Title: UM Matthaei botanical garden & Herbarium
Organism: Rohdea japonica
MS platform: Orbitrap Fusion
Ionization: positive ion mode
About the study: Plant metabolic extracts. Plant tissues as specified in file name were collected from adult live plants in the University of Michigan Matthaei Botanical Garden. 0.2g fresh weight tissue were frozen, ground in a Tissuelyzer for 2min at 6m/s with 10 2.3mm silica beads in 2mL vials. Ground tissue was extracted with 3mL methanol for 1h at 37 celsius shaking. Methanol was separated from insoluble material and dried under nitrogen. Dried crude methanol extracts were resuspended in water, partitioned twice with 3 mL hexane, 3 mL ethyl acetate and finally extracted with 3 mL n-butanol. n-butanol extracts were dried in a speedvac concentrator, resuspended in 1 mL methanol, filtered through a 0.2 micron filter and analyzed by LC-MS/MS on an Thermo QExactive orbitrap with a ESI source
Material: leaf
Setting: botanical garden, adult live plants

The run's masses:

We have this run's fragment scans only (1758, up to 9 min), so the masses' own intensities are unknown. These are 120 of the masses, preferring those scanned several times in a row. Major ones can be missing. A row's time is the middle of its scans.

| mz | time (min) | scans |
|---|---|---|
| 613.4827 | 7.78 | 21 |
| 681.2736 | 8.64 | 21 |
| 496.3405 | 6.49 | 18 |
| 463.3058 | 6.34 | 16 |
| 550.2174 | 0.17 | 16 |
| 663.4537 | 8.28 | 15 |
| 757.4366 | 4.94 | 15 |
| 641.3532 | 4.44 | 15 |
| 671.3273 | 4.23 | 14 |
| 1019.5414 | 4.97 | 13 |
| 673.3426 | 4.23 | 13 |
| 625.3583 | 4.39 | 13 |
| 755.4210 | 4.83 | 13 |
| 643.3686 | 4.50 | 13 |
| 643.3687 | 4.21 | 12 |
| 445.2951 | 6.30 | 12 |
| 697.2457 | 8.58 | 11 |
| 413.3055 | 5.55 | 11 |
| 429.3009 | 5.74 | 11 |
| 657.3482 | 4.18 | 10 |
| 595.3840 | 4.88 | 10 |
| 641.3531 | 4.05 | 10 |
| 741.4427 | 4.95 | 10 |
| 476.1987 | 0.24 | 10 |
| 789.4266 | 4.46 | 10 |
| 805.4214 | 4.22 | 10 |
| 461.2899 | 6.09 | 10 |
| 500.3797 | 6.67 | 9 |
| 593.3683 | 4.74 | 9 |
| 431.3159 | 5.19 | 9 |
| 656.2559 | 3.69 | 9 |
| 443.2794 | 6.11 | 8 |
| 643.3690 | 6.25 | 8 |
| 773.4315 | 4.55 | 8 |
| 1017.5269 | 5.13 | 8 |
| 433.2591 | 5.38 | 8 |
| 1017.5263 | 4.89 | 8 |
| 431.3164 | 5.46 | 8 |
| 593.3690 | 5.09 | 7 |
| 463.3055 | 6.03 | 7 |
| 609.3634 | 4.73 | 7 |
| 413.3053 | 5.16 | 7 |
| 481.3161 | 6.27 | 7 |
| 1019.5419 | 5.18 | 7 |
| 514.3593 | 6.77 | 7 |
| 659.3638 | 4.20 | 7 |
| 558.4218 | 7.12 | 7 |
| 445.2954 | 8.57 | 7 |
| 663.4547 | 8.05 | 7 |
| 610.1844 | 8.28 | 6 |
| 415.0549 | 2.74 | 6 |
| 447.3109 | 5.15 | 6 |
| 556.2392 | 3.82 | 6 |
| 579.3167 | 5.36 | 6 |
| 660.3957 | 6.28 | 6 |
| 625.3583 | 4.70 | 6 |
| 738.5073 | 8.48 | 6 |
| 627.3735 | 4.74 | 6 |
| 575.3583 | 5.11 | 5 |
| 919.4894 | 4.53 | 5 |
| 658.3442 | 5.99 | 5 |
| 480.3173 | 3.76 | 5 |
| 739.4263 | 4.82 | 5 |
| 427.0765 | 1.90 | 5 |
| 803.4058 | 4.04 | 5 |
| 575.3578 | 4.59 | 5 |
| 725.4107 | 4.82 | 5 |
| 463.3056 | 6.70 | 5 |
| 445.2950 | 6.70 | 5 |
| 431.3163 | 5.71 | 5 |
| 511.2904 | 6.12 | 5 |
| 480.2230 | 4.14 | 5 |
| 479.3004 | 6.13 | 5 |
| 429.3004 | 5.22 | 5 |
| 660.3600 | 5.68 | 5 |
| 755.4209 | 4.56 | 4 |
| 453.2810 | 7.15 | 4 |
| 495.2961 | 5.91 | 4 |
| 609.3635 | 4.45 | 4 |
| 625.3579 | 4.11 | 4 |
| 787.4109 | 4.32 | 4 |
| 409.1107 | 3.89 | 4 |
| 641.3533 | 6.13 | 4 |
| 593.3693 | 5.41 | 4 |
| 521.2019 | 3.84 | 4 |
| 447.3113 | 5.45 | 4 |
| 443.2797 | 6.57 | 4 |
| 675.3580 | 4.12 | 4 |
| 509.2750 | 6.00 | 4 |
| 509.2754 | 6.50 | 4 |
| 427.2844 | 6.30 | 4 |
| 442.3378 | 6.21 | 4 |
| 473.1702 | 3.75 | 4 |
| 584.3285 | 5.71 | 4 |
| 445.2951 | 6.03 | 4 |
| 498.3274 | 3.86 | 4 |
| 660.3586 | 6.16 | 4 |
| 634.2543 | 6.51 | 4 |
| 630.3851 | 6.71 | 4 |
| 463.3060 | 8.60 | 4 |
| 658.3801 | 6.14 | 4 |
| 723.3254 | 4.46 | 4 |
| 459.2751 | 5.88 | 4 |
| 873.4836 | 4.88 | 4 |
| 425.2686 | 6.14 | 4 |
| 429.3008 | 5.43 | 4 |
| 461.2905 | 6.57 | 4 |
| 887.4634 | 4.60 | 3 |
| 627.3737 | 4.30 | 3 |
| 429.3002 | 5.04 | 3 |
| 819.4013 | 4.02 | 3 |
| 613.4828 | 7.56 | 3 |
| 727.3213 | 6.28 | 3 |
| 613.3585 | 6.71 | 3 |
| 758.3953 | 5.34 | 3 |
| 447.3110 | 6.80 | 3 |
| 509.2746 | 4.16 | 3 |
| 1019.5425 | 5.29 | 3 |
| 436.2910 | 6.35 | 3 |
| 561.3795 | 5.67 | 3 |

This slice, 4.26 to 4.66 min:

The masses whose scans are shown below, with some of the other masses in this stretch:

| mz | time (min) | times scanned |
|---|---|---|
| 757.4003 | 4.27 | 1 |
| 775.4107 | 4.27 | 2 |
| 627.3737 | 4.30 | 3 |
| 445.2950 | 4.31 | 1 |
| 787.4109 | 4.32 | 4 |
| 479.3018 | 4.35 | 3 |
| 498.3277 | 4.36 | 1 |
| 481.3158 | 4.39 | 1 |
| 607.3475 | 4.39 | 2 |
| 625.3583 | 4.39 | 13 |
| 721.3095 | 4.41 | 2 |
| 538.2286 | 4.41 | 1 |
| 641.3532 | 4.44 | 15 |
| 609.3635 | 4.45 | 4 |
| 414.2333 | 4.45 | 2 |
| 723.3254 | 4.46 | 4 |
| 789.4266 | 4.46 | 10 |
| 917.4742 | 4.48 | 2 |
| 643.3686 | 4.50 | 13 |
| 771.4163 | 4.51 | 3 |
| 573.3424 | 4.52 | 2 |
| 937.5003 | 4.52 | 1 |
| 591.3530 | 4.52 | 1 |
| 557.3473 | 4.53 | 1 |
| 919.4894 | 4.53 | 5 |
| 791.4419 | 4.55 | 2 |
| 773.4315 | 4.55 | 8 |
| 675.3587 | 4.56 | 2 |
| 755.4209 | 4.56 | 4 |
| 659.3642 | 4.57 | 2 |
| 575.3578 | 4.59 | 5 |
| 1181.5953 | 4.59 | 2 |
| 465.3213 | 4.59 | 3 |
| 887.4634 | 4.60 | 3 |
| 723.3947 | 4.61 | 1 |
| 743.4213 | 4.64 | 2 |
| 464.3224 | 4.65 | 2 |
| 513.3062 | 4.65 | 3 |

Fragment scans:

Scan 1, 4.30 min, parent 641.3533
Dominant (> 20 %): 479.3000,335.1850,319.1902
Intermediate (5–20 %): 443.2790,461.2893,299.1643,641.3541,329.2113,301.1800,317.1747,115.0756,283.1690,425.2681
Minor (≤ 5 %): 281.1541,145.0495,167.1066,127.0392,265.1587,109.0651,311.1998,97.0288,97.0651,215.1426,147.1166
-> Ion formula C33H53O12+; adduct and structure open. (p = 0.97).
Peak assignments: 115.0756 C6H11O2+; 127.0392 C6H7O3+; 145.0495 C6H9O4+; 167.1066 C10H15O2+; 281.1541 C19H21O2+; 283.1690 C19H23O2+; 299.1643 C19H23O3+; 301.1800 C19H25O3+; 317.1747 C19H25O4+; 319.1902 C19H27O4+; 329.2113 C21H29O3+; 335.1850 C19H27O5+; 443.2790 C27H39O5+; 461.2893 C27H41O6+; 479.3000 C27H43O7+; 641.3541 precursor

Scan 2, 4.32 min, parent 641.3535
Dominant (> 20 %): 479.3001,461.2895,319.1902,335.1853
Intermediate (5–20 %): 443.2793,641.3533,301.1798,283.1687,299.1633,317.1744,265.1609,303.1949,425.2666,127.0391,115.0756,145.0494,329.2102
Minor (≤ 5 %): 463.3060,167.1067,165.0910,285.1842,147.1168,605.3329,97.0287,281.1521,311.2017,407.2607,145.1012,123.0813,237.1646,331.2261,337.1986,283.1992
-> Ion formula C33H53O12+; adduct and structure open. (p = 0.97).
Peak assignments: 115.0756 C6H11O2+; 127.0391 C6H7O3+; 145.0494 C6H9O4+; 165.0910 C10H13O2+; 167.1067 C10H15O2+; 283.1687 C19H23O2+; 301.1798 C19H25O3+; 303.1949 C19H27O3+; 317.1744 C19H25O4+; 319.1902 C19H27O4+; 335.1853 C19H27O5+; 443.2793 C27H39O5+; 461.2895 C27H41O6+; 463.3060 C27H43O6+; 479.3001 C27H43O7+; 641.3533 precursor

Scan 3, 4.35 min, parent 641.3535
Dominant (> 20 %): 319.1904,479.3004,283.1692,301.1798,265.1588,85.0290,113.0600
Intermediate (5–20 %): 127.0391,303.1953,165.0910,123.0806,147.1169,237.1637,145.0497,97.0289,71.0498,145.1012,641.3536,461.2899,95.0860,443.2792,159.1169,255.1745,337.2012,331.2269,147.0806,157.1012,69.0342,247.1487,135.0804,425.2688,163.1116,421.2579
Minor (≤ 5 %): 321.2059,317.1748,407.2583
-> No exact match. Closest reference: (1beta,3beta,9xi,11alpha,14xi)-1,3,11-Trihydroxyfurosta-5,20(22),25-trien-27-yl beta-D-glucopyranoside, C=C(CCC1=C(C)C2C(CC3C4CC=C5CC(O)CC(O)C5(C)C4C(O)CC32C)O1)COC1OC(CO)C(O)C(O)C1O ([M+H]+ 607.3477), shifted by +34.0055 (+H2O2). Formula C33H52O12, [M+H]+. Treat the relationship as a lead only.
Peak assignments: 69.0342 C4H5O+; 71.0498 C4H7O+; 85.0290 C4H5O2+; 95.0860 C7H11+; 97.0289 C5H5O2+; 113.0600 C6H9O2+; 123.0806 C8H11O+; 127.0391 C6H7O3+; 145.0497 C6H9O4+; 145.1012 C11H13+; 147.0806 C10H11O+; 147.1169 C11H15+; 157.1012 C12H13+; 159.1169 C12H15+; 165.0910 C10H13O2+; 283.1692 C19H23O2+; 301.1798 C19H25O3+; 303.1953 C19H27O3+; 319.1904 C19H27O4+; 331.2269 C21H31O3+; 337.2012 C19H29O5+; 443.2792 C27H39O5+; 461.2899 C27H41O6+; 479.3004 C27H43O7+; 641.3536 precursor

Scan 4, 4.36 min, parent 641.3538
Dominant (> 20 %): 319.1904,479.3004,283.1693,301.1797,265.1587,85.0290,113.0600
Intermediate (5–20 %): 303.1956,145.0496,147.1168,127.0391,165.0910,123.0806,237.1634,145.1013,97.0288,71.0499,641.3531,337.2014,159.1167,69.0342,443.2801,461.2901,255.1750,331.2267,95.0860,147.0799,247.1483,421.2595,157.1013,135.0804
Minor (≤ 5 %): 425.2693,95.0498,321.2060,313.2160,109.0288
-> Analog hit: (1beta,3beta,9xi,11alpha,14xi)-1,3,11-Trihydroxyfurosta-5,20(22),25-trien-27-yl beta-D-glucopyranoside | C=C(CCC1=C(C)C2C(CC3C4CC=C5CC(O)CC(O)C5(C)C4C(O)CC32C)O1)COC1OC(CO)C(O)C(O)C1O | [M+H]+ | delta +34.0055 | +H2O2. Formula C33H52O12, [M+H]+. The scaffold is a hypothesis.
Peak assignments: 69.0342 C4H5O+; 71.0499 C4H7O+; 85.0290 C4H5O2+; 95.0860 C7H11+; 97.0288 C5H5O2+; 113.0600 C6H9O2+; 123.0806 C8H11O+; 127.0391 C6H7O3+; 145.0496 C6H9O4+; 145.1013 C11H13+; 147.0799 C10H11O+; 147.1168 C11H15+; 157.1013 C12H13+; 159.1167 C12H15+; 165.0910 C10H13O2+; 283.1693 C19H23O2+; 301.1797 C19H25O3+; 303.1956 C19H27O3+; 313.2160 C21H29O2+; 319.1904 C19H27O4+; 331.2267 C21H31O3+; 337.2014 C19H29O5+; 443.2801 C27H39O5+; 461.2901 C27H41O6+; 479.3004 C27H43O7+; 641.3531 precursor

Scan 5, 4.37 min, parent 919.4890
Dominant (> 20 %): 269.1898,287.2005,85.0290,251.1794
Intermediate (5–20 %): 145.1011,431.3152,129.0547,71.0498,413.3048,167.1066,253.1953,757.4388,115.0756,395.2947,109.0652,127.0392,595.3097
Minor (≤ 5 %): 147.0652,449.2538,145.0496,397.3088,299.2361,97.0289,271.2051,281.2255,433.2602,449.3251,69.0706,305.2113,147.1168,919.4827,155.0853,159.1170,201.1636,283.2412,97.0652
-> Tentative composition C45H75O19+. (p = 0.58). Likely class: Steroids and steroid derivatives.
Peak assignments: 71.0498 C4H7O+; 85.0290 C4H5O2+; 109.0652 C7H9O+; 115.0756 C6H11O2+; 127.0392 C6H7O3+; 129.0547 C6H9O3+; 145.0496 C6H9O4+; 145.1011 C11H13+; 147.0652 C6H11O4+; 167.1066 C10H15O2+; 251.1794 C19H23+; 253.1953 C19H25+; 269.1898 C19H25O+; 287.2005 C19H27O2+; 395.2947 C27H39O2+; 413.3048 C27H41O3+; 431.3152 C27H43O4+; 449.2538 C25H37O7+; 757.4388 C39H65O14+; 919.4827 precursor
Chance of each structure for C45H74O19 [M+H]+: 0.15 CC(CCC1(O)OC2CC3C4CC=C5CC(O)CC(OC6OC(CO)C(O)C(O)C6O)C5(C)C4CCC3(C)C2C1C)COC1OC(CO)C(O)C(O)C1OC1OC(C)C(O)C(O)C1O; 0.05 CC(CCC1(O)OC2CC3C4CC=C5CC(OC6OC(CO)C(O)C(O)C6O)CC(O)C5(C)C4CCC3(C)C2C1C)COC1OC(CO)C(O)C(O)C1OC1OC(C)C(O)C(O)C1O; 0.80 not listed

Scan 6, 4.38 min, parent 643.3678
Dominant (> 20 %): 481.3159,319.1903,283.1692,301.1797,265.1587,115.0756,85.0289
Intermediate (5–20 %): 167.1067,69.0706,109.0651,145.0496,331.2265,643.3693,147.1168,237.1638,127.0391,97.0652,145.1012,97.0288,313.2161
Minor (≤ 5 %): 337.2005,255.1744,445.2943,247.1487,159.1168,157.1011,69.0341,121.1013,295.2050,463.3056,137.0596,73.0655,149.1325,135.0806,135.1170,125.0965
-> C33H55O12+; most likely C33H54O12 as [M+H]+. No structure assigned. (p = 0.99). Likely class: Steroids and steroid derivatives.
Peak assignments: 69.0706 C5H9+; 85.0289 C4H5O2+; 97.0288 C5H5O2+; 97.0652 C6H9O+; 109.0651 C7H9O+; 115.0756 C6H11O2+; 127.0391 C6H7O3+; 145.0496 C6H9O4+; 145.1012 C11H13+; 147.1168 C11H15+; 167.1067 C10H15O2+; 237.1638 C18H21+; 247.1487 C19H19+; 255.1744 C18H23O+; 265.1587 C19H21O+; 283.1692 C19H23O2+; 301.1797 C19H25O3+; 313.2161 C21H29O2+; 319.1903 C19H27O4+; 331.2265 C21H31O3+; 337.2005 C19H29O5+; 445.2943 C27H41O5+; 481.3159 C27H45O7+; 643.3693 precursor

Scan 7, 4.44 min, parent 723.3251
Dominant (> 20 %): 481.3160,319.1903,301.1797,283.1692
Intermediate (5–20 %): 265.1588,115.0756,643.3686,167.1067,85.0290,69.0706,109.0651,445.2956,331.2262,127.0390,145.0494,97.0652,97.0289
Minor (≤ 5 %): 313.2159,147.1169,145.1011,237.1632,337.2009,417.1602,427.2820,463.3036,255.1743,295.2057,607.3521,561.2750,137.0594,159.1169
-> C33H55O15S+; most likely C33H54O15S as [M+H]+. No structure assigned. (p = 0.82). Likely class: Steroids and steroid derivatives.
Peak assignments: 69.0706 C5H9+; 85.0290 C4H5O2+; 97.0289 C5H5O2+; 97.0652 C6H9O+; 109.0651 C7H9O+; 115.0756 C6H11O2+; 127.0390 C6H7O3+; 145.0494 C6H9O4+; 145.1011 C11H13+; 147.1169 C11H15+; 167.1067 C10H15O2+; 237.1632 C18H21+; 265.1588 C19H21O+; 283.1692 C19H23O2+; 301.1797 C19H25O3+; 313.2159 C21H29O2+; 319.1903 C19H27O4+; 331.2262 C21H31O3+; 445.2956 C27H41O5+; 481.3160 C27H45O7+; 643.3686 C33H55O12+ (loss of SO3)

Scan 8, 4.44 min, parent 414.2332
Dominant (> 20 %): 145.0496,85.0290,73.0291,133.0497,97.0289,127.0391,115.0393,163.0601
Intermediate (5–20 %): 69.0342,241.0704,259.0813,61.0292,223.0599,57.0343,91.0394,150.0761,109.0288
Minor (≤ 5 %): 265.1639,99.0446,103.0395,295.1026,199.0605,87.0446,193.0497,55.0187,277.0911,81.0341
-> Tentatively hexyl 6-O-pentopyranosylhexopyranoside, CCCCCCOC1OC(COC2OCC(O)C(O)C2O)C(O)C(O)C1O or a related isomer (C17H32O10, [M+NH4]+). (p = 0.53). Likely class: Fatty Acyls.
Peak assignments: 57.0343 C3H5O+; 61.0292 C2H5O2+; 69.0342 C4H5O+; 73.0291 C3H5O2+; 85.0290 C4H5O2+; 91.0394 C3H7O3+; 97.0289 C5H5O2+; 109.0288 C6H5O2+; 115.0393 C5H7O3+; 127.0391 C6H7O3+; 133.0497 C5H9O4+; 145.0496 C6H9O4+; 150.0761 C5H12NO4+; 163.0601 C6H11O5+; 223.0599 C11H11O5+; 265.1639 C12H25O6+
Chance of each structure for C17H32O10 [M+NH4]+: 0.42 hexyl 6-O-pentopyranosylhexopyranoside, CCCCCCOC1OC(COC2OCC(O)C(O)C2O)C(O)C(O)C1O; 0.09 1-Hexanol arabinosylglucoside, CCCCCCOC1OC(COC2OC(CO)C(O)C2O)C(O)C(O)C1O; 0.49 not listed

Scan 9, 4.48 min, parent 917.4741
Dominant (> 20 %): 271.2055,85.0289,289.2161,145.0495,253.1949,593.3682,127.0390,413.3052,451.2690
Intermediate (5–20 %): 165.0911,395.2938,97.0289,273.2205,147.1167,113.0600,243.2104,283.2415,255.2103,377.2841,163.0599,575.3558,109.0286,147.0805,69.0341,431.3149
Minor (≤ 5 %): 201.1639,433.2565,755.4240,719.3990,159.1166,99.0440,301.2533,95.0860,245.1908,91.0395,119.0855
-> Ion formula C45H73O19+; adduct and structure open. (p = 1.00). Likely class: Steroids and steroid derivatives.
Peak assignments: 69.0341 C4H5O+; 85.0289 C4H5O2+; 97.0289 C5H5O2+; 109.0286 C6H5O2+; 113.0600 C6H9O2+; 127.0390 C6H7O3+; 145.0495 C6H9O4+; 147.0805 C10H11O+; 147.1167 C11H15+; 163.0599 C6H11O5+; 165.0911 C10H13O2+; 201.1639 C15H21+; 243.2104 C18H27+; 253.1949 C19H25+; 255.2103 C19H27+; 271.2055 C19H27O+; 273.2205 C19H29O+; 283.2415 C21H31+; 289.2161 C19H29O2+; 377.2841 C27H37O+; 395.2938 C27H39O2+; 413.3052 C27H41O3+; 431.3149 C27H43O4+; 451.2690 C25H39O7+; 593.3682 C33H53O9+; 719.3990 C39H59O12+; 755.4240 C39H63O14+

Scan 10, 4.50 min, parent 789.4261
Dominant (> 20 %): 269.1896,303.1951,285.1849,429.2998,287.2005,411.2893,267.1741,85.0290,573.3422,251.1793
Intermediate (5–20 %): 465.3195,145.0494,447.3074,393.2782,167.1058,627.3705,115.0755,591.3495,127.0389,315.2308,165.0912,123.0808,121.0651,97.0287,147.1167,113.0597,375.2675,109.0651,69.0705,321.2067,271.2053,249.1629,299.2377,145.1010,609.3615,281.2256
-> C39H65O16+; most likely C39H64O16 as [M+H]+. No structure assigned. (p = 0.87). Likely class: Steroids and steroid derivatives.
Peak assignments: 69.0705 C5H9+; 85.0290 C4H5O2+; 97.0287 C5H5O2+; 109.0651 C7H9O+; 113.0597 C6H9O2+; 115.0755 C6H11O2+; 121.0651 C8H9O+; 123.0808 C8H11O+; 127.0389 C6H7O3+; 145.0494 C6H9O4+; 145.1010 C11H13+; 147.1167 C11H15+; 165.0912 C10H13O2+; 167.1058 C10H15O2+; 249.1629 C19H21+; 251.1793 C19H23+; 267.1741 C19H23O+; 269.1896 C19H25O+; 271.2053 C19H27O+; 281.2256 C21H29+; 285.1849 C19H25O2+; 287.2005 C19H27O2+; 299.2377 C21H31O+; 303.1951 C19H27O3+; 321.2067 C19H29O4+; 375.2675 C27H35O+; 393.2782 C27H37O2+; 411.2893 C27H39O3+; 429.2998 C27H41O4+

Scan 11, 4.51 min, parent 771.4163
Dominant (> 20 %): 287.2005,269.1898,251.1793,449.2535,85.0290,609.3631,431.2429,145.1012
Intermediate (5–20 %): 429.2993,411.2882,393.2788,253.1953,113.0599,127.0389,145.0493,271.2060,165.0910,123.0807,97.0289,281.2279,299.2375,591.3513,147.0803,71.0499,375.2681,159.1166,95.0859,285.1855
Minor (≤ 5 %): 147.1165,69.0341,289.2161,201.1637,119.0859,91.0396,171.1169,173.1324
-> C39H63O15+; most likely C39H62O15 as [M+H]+. No structure assigned. (p = 0.91). Likely class: Steroids and steroid derivatives.
Peak assignments: 69.0341 C4H5O+; 71.0499 C4H7O+; 85.0290 C4H5O2+; 95.0859 C7H11+; 97.0289 C5H5O2+; 113.0599 C6H9O2+; 123.0807 C8H11O+; 127.0389 C6H7O3+; 145.0493 C6H9O4+; 145.1012 C11H13+; 147.0803 C10H11O+; 147.1165 C11H15+; 159.1166 C12H15+; 165.0910 C10H13O2+; 251.1793 C19H23+; 253.1953 C19H25+; 269.1898 C19H25O+; 271.2060 C19H27O+; 285.1855 C19H25O2+; 287.2005 C19H27O2+; 289.2161 C19H29O2+; 299.2375 C21H31O+; 375.2681 C27H35O+; 393.2788 C27H37O2+; 429.2993 C27H41O4+; 431.2429 C25H35O6+; 449.2535 C25H37O7+; 609.3631 C33H53O10+
Chance of each structure for C39H62O15 [M+H]+: 0.14 CC1C2C(CC3C4CC=C5CC(OC6OC(CO)C(O)C(O)C6O)CC(O)C5(C)C4CCC32C)OC12CCC(C)(COC1OC(CO)C(O)C(O)C1O)O2; 0.86 not listed

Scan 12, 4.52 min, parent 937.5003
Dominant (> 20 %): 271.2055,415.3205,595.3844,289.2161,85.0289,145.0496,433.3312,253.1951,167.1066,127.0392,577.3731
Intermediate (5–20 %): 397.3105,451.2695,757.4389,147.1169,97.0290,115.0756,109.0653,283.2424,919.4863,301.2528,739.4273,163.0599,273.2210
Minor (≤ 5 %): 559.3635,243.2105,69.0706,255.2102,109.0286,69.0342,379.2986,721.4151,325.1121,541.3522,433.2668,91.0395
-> C45H77O20+; most likely C45H76O20 as [M+H]+. No structure assigned. (p = 0.98). Likely class: Steroids and steroid derivatives.
Peak assignments: 85.0289 C4H5O2+; 97.0290 C5H5O2+; 109.0653 C7H9O+; 115.0756 C6H11O2+; 127.0392 C6H7O3+; 145.0496 C6H9O4+; 147.1169 C11H15+; 163.0599 C6H11O5+; 167.1066 C10H15O2+; 243.2105 C18H27+; 253.1951 C19H25+; 271.2055 C19H27O+; 273.2210 C19H29O+; 283.2424 C21H31+; 289.2161 C19H29O2+; 301.2528 C21H33O+; 397.3105 C27H41O2+; 415.3205 C27H43O3+; 433.3312 C27H45O4+; 451.2695 C25H39O7+; 559.3635 C33H51O7+; 577.3731 C33H53O8+; 595.3844 C33H55O9+; 739.4273 C39H63O13+; 757.4389 C39H65O14+
Chance of each structure for C45H76O20 [M+H]+: 0.07 CC(CCC1(O)OC2CC3C4CC(O)C5CC(OC6OC(CO)C(O)C(O)C6OC6OC(CO)C(O)C(O)C6O)CCC5(C)C4CCC3(C)C2C1C)COC1OC(CO)C(O)C(O)C1O; 0.04 CC(CCC1(O)OC2CC3C4CCC5CC(O)CCC5(C)C4CC(OC4OC(CO)C(O)C(OC5OC(CO)C(O)C(O)C5O)C4O)C3(C)C2C1C)COC1OC(CO)C(O)C(O)C1O; 0.89 not listed

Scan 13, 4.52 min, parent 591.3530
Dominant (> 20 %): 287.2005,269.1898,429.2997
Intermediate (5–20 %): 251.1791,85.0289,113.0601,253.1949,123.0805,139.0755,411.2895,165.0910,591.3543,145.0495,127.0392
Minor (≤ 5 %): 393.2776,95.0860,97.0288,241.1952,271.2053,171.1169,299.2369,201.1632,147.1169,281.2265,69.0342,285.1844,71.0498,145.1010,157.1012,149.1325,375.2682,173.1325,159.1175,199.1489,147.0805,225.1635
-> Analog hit: (1beta,3beta,9xi,11alpha,14xi)-1,3,11-Trihydroxyfurosta-5,20(22),25-trien-27-yl beta-D-glucopyranoside | C=C(CCC1=C(C)C2C(CC3C4CC=C5CC(O)CC(O)C5(C)C4C(O)CC32C)O1)COC1OC(CO)C(O)C(O)C1O | [M+H-H2O]+ | delta +2.0157 | +H2. That gives C33H51O9+. Treat the relationship as a lead only.
Peak assignments: 85.0289 C4H5O2+; 95.0860 C7H11+; 97.0288 C5H5O2+; 123.0805 C8H11O+; 127.0392 C6H7O3+; 145.0495 C6H9O4+; 145.1010 C11H13+; 147.0805 C10H11O+; 147.1169 C11H15+; 157.1012 C12H13+; 159.1175 C12H15+; 171.1169 C13H15+; 199.1489 C15H19+; 225.1635 C17H21+; 241.1952 C18H25+; 251.1791 C19H23+; 253.1949 C19H25+; 269.1898 C19H25O+; 285.1844 C19H25O2+; 287.2005 C19H27O2+; 299.2369 C21H31O+; 411.2895 C27H39O3+; 429.2997 C27H41O4+; 591.3543 precursor

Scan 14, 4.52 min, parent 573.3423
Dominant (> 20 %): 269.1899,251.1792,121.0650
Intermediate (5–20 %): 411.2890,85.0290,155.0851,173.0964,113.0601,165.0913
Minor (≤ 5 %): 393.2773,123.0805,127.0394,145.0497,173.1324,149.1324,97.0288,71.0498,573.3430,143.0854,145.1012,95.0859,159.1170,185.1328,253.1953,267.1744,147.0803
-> Ion formula C33H49O8+; adduct and structure open. (p = 1.00).
Peak assignments: 85.0290 C4H5O2+; 113.0601 C6H9O2+; 121.0650 C8H9O+; 123.0805 C8H11O+; 127.0394 C6H7O3+; 145.0497 C6H9O4+; 155.0851 C12H11+; 165.0913 C10H13O2+; 173.0964 C12H13O+; 251.1792 C19H23+; 269.1899 C19H25O+; 411.2890 C27H39O3+; 573.3430 precursor

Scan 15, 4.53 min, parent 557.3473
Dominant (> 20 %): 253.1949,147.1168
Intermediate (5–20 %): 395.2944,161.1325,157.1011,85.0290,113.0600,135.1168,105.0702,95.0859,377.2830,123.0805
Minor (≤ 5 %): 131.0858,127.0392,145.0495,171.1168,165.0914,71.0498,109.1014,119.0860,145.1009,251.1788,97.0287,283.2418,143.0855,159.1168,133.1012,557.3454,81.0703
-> C33H49O7+; most likely C33H48O7 as [M+H]+. No structure assigned. (p = 0.73). Likely class: Steroids and steroid derivatives.
Peak assignments: 85.0290 C4H5O2+; 95.0859 C7H11+; 105.0702 C8H9+; 113.0600 C6H9O2+; 123.0805 C8H11O+; 127.0392 C6H7O3+; 131.0858 C10H11+; 135.1168 C10H15+; 145.0495 C6H9O4+; 147.1168 C11H15+; 157.1011 C12H13+; 161.1325 C12H17+; 165.0914 C10H13O2+; 171.1168 C13H15+; 253.1949 C19H25+; 377.2830 C27H37O+; 395.2944 C27H39O2+; 557.3454 precursor

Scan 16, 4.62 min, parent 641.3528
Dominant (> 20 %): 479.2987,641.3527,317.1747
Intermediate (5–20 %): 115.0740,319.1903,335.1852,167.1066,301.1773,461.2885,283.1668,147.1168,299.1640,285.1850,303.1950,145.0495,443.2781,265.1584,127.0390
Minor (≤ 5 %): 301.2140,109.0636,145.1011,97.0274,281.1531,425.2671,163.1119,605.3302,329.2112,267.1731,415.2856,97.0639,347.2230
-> Ion formula C33H53O12+; adduct and structure open.

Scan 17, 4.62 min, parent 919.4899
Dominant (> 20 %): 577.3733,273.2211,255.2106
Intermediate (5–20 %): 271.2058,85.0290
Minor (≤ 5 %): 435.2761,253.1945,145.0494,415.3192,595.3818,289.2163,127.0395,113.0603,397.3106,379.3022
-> Comes out with scan 12, and the two masses fit one molecule, C45H76O20, as [M+H]+ there and [M+H-H2O]+ here. The ion is then C45H75O19+.
Peak assignments: 85.0290 C4H5O2+; 145.0494 C6H9O4+; 253.1945 C19H25+; 255.2106 C19H27+; 271.2058 C19H27O+; 273.2211 C19H29O+; 577.3733 C33H53O8+

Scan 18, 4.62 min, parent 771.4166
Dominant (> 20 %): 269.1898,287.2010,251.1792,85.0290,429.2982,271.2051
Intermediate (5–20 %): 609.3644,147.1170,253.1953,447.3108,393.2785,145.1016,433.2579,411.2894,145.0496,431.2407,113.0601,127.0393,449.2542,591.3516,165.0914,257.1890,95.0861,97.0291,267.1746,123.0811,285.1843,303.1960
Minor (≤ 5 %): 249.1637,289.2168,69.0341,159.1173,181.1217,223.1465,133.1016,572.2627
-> C39H63O15+; most likely C39H62O15 as [M+H]+. No structure assigned. (p = 0.90). Likely class: Steroids and steroid derivatives.
Peak assignments: 69.0341 C4H5O+; 85.0290 C4H5O2+; 95.0861 C7H11+; 97.0291 C5H5O2+; 113.0601 C6H9O2+; 123.0811 C8H11O+; 127.0393 C6H7O3+; 133.1016 C10H13+; 145.0496 C6H9O4+; 145.1016 C11H13+; 147.1170 C11H15+; 159.1173 C12H15+; 165.0914 C10H13O2+; 181.1217 C11H17O2+; 249.1637 C19H21+; 251.1792 C19H23+; 253.1953 C19H25+; 267.1746 C19H23O+; 269.1898 C19H25O+; 271.2051 C19H27O+; 285.1843 C19H25O2+; 287.2010 C19H27O2+; 289.2168 C19H29O2+; 303.1960 C19H27O3+; 393.2785 C27H37O2+; 411.2894 C27H39O3+; 433.2579 C25H37O6+; 447.3108 C27H43O5+; 449.2542 C25H37O7+; 591.3516 C33H51O9+; 609.3644 C33H53O10+
Chance of each structure for C39H62O15 [M+H]+: 0.13 CC1C2C(CC3C4CC=C5CC(OC6OC(CO)C(O)C(O)C6O)CC(O)C5(C)C4CCC32C)OC12CCC(C)(COC1OC(CO)C(O)C(O)C1O)O2; 0.87 not listed

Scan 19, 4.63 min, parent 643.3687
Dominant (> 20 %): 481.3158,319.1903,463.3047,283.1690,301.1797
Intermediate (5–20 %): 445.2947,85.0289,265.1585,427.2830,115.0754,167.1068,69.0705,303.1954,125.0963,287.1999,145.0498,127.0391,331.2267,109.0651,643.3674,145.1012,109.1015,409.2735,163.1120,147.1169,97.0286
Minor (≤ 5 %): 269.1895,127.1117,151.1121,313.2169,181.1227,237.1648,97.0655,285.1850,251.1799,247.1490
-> C33H55O12+; most likely C33H54O12 as [M+H]+. No structure assigned. (p = 0.96). Likely class: Steroids and steroid derivatives.
Peak assignments: 69.0705 C5H9+; 85.0289 C4H5O2+; 97.0286 C5H5O2+; 109.0651 C7H9O+; 109.1015 C8H13+; 115.0754 C6H11O2+; 125.0963 C8H13O+; 127.0391 C6H7O3+; 127.1117 C8H15O+; 145.0498 C6H9O4+; 145.1012 C11H13+; 147.1169 C11H15+; 163.1120 C11H15O+; 167.1068 C10H15O2+; 265.1585 C19H21O+; 269.1895 C19H25O+; 283.1690 C19H23O2+; 287.1999 C19H27O2+; 301.1797 C19H25O3+; 303.1954 C19H27O3+; 319.1903 C19H27O4+; 331.2267 C21H31O3+; 445.2947 C27H41O5+; 463.3047 C27H43O6+; 481.3158 C27H45O7+; 643.3674 precursor

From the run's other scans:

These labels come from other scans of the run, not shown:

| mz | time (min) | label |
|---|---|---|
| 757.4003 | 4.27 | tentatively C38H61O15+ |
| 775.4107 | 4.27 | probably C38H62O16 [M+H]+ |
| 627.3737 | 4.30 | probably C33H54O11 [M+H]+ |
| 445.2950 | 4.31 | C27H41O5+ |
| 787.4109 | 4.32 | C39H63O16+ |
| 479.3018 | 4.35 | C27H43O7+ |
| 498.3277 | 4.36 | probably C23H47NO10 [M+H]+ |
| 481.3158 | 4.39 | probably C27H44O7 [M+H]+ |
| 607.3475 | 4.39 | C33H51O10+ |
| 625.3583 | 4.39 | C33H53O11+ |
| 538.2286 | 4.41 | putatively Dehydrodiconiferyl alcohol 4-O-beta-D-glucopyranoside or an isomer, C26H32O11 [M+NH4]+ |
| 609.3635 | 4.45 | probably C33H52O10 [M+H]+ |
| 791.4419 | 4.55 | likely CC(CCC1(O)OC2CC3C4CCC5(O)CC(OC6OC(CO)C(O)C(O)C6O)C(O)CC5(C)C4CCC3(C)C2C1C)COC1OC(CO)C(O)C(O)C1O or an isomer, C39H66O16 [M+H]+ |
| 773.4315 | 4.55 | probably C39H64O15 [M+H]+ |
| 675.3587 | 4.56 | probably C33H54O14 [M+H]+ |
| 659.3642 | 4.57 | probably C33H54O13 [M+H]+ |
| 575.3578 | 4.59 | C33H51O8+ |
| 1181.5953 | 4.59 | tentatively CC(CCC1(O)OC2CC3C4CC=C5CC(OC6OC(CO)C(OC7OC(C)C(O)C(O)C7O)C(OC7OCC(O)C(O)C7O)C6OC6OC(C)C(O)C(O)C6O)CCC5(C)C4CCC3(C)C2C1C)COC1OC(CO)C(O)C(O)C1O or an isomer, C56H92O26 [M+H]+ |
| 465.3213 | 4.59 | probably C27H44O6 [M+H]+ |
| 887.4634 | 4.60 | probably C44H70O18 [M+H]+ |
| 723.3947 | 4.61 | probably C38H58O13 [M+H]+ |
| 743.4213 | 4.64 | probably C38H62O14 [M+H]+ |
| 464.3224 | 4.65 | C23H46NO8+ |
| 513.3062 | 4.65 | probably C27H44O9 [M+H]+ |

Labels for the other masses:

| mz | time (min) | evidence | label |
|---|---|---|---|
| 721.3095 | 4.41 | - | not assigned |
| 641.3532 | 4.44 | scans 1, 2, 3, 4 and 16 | probably C33H52O12 [M+H]+ |
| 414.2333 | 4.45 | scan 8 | tentatively hexyl 6-O-pentopyranosylhexopyranoside or an isomer, C17H32O10 [M+NH4]+ |
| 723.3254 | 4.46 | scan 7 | probably C33H54O15S [M+H]+ |
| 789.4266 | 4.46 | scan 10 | probably C39H64O16 [M+H]+ |
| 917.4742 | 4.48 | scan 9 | C45H73O19+ |
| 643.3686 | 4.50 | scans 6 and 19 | probably C33H54O12 [M+H]+ |
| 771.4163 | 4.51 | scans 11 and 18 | probably C39H62O15 [M+H]+ |
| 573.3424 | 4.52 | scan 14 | C33H49O8+ |
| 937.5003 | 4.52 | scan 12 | probably C45H76O20 [M+H]+ |
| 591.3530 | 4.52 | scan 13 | C33H51O9+ |
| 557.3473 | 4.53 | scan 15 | probably C33H48O7 [M+H]+ |
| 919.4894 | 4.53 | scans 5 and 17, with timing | probably [M+H-H2O]+ of the molecule that gives 937.5003 (C45H76O20) |
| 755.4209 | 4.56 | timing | probably [M+H-2H2O]+ of the molecule that gives 791.4419 (C39H66O16) |

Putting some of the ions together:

- At 4.52 min, 2 masses probably come from one molecule, C45H76O20: 937.5003 [M+H]+ and 919.4894 [M+H-H2O]+.
- At 4.55 min, 2 masses probably come from one molecule, likely CC(CCC1(O)OC2CC3C4CCC5(O)CC(OC6OC(CO)C(O)C(O)C6O)C(O)CC5(C)C4CCC3(C)C2C1C)COC1OC(CO)C(O)C(O)C1O or an isomer (C39H66O16): 791.4419 [M+H]+ and 755.4209 [M+H-2H2O]+.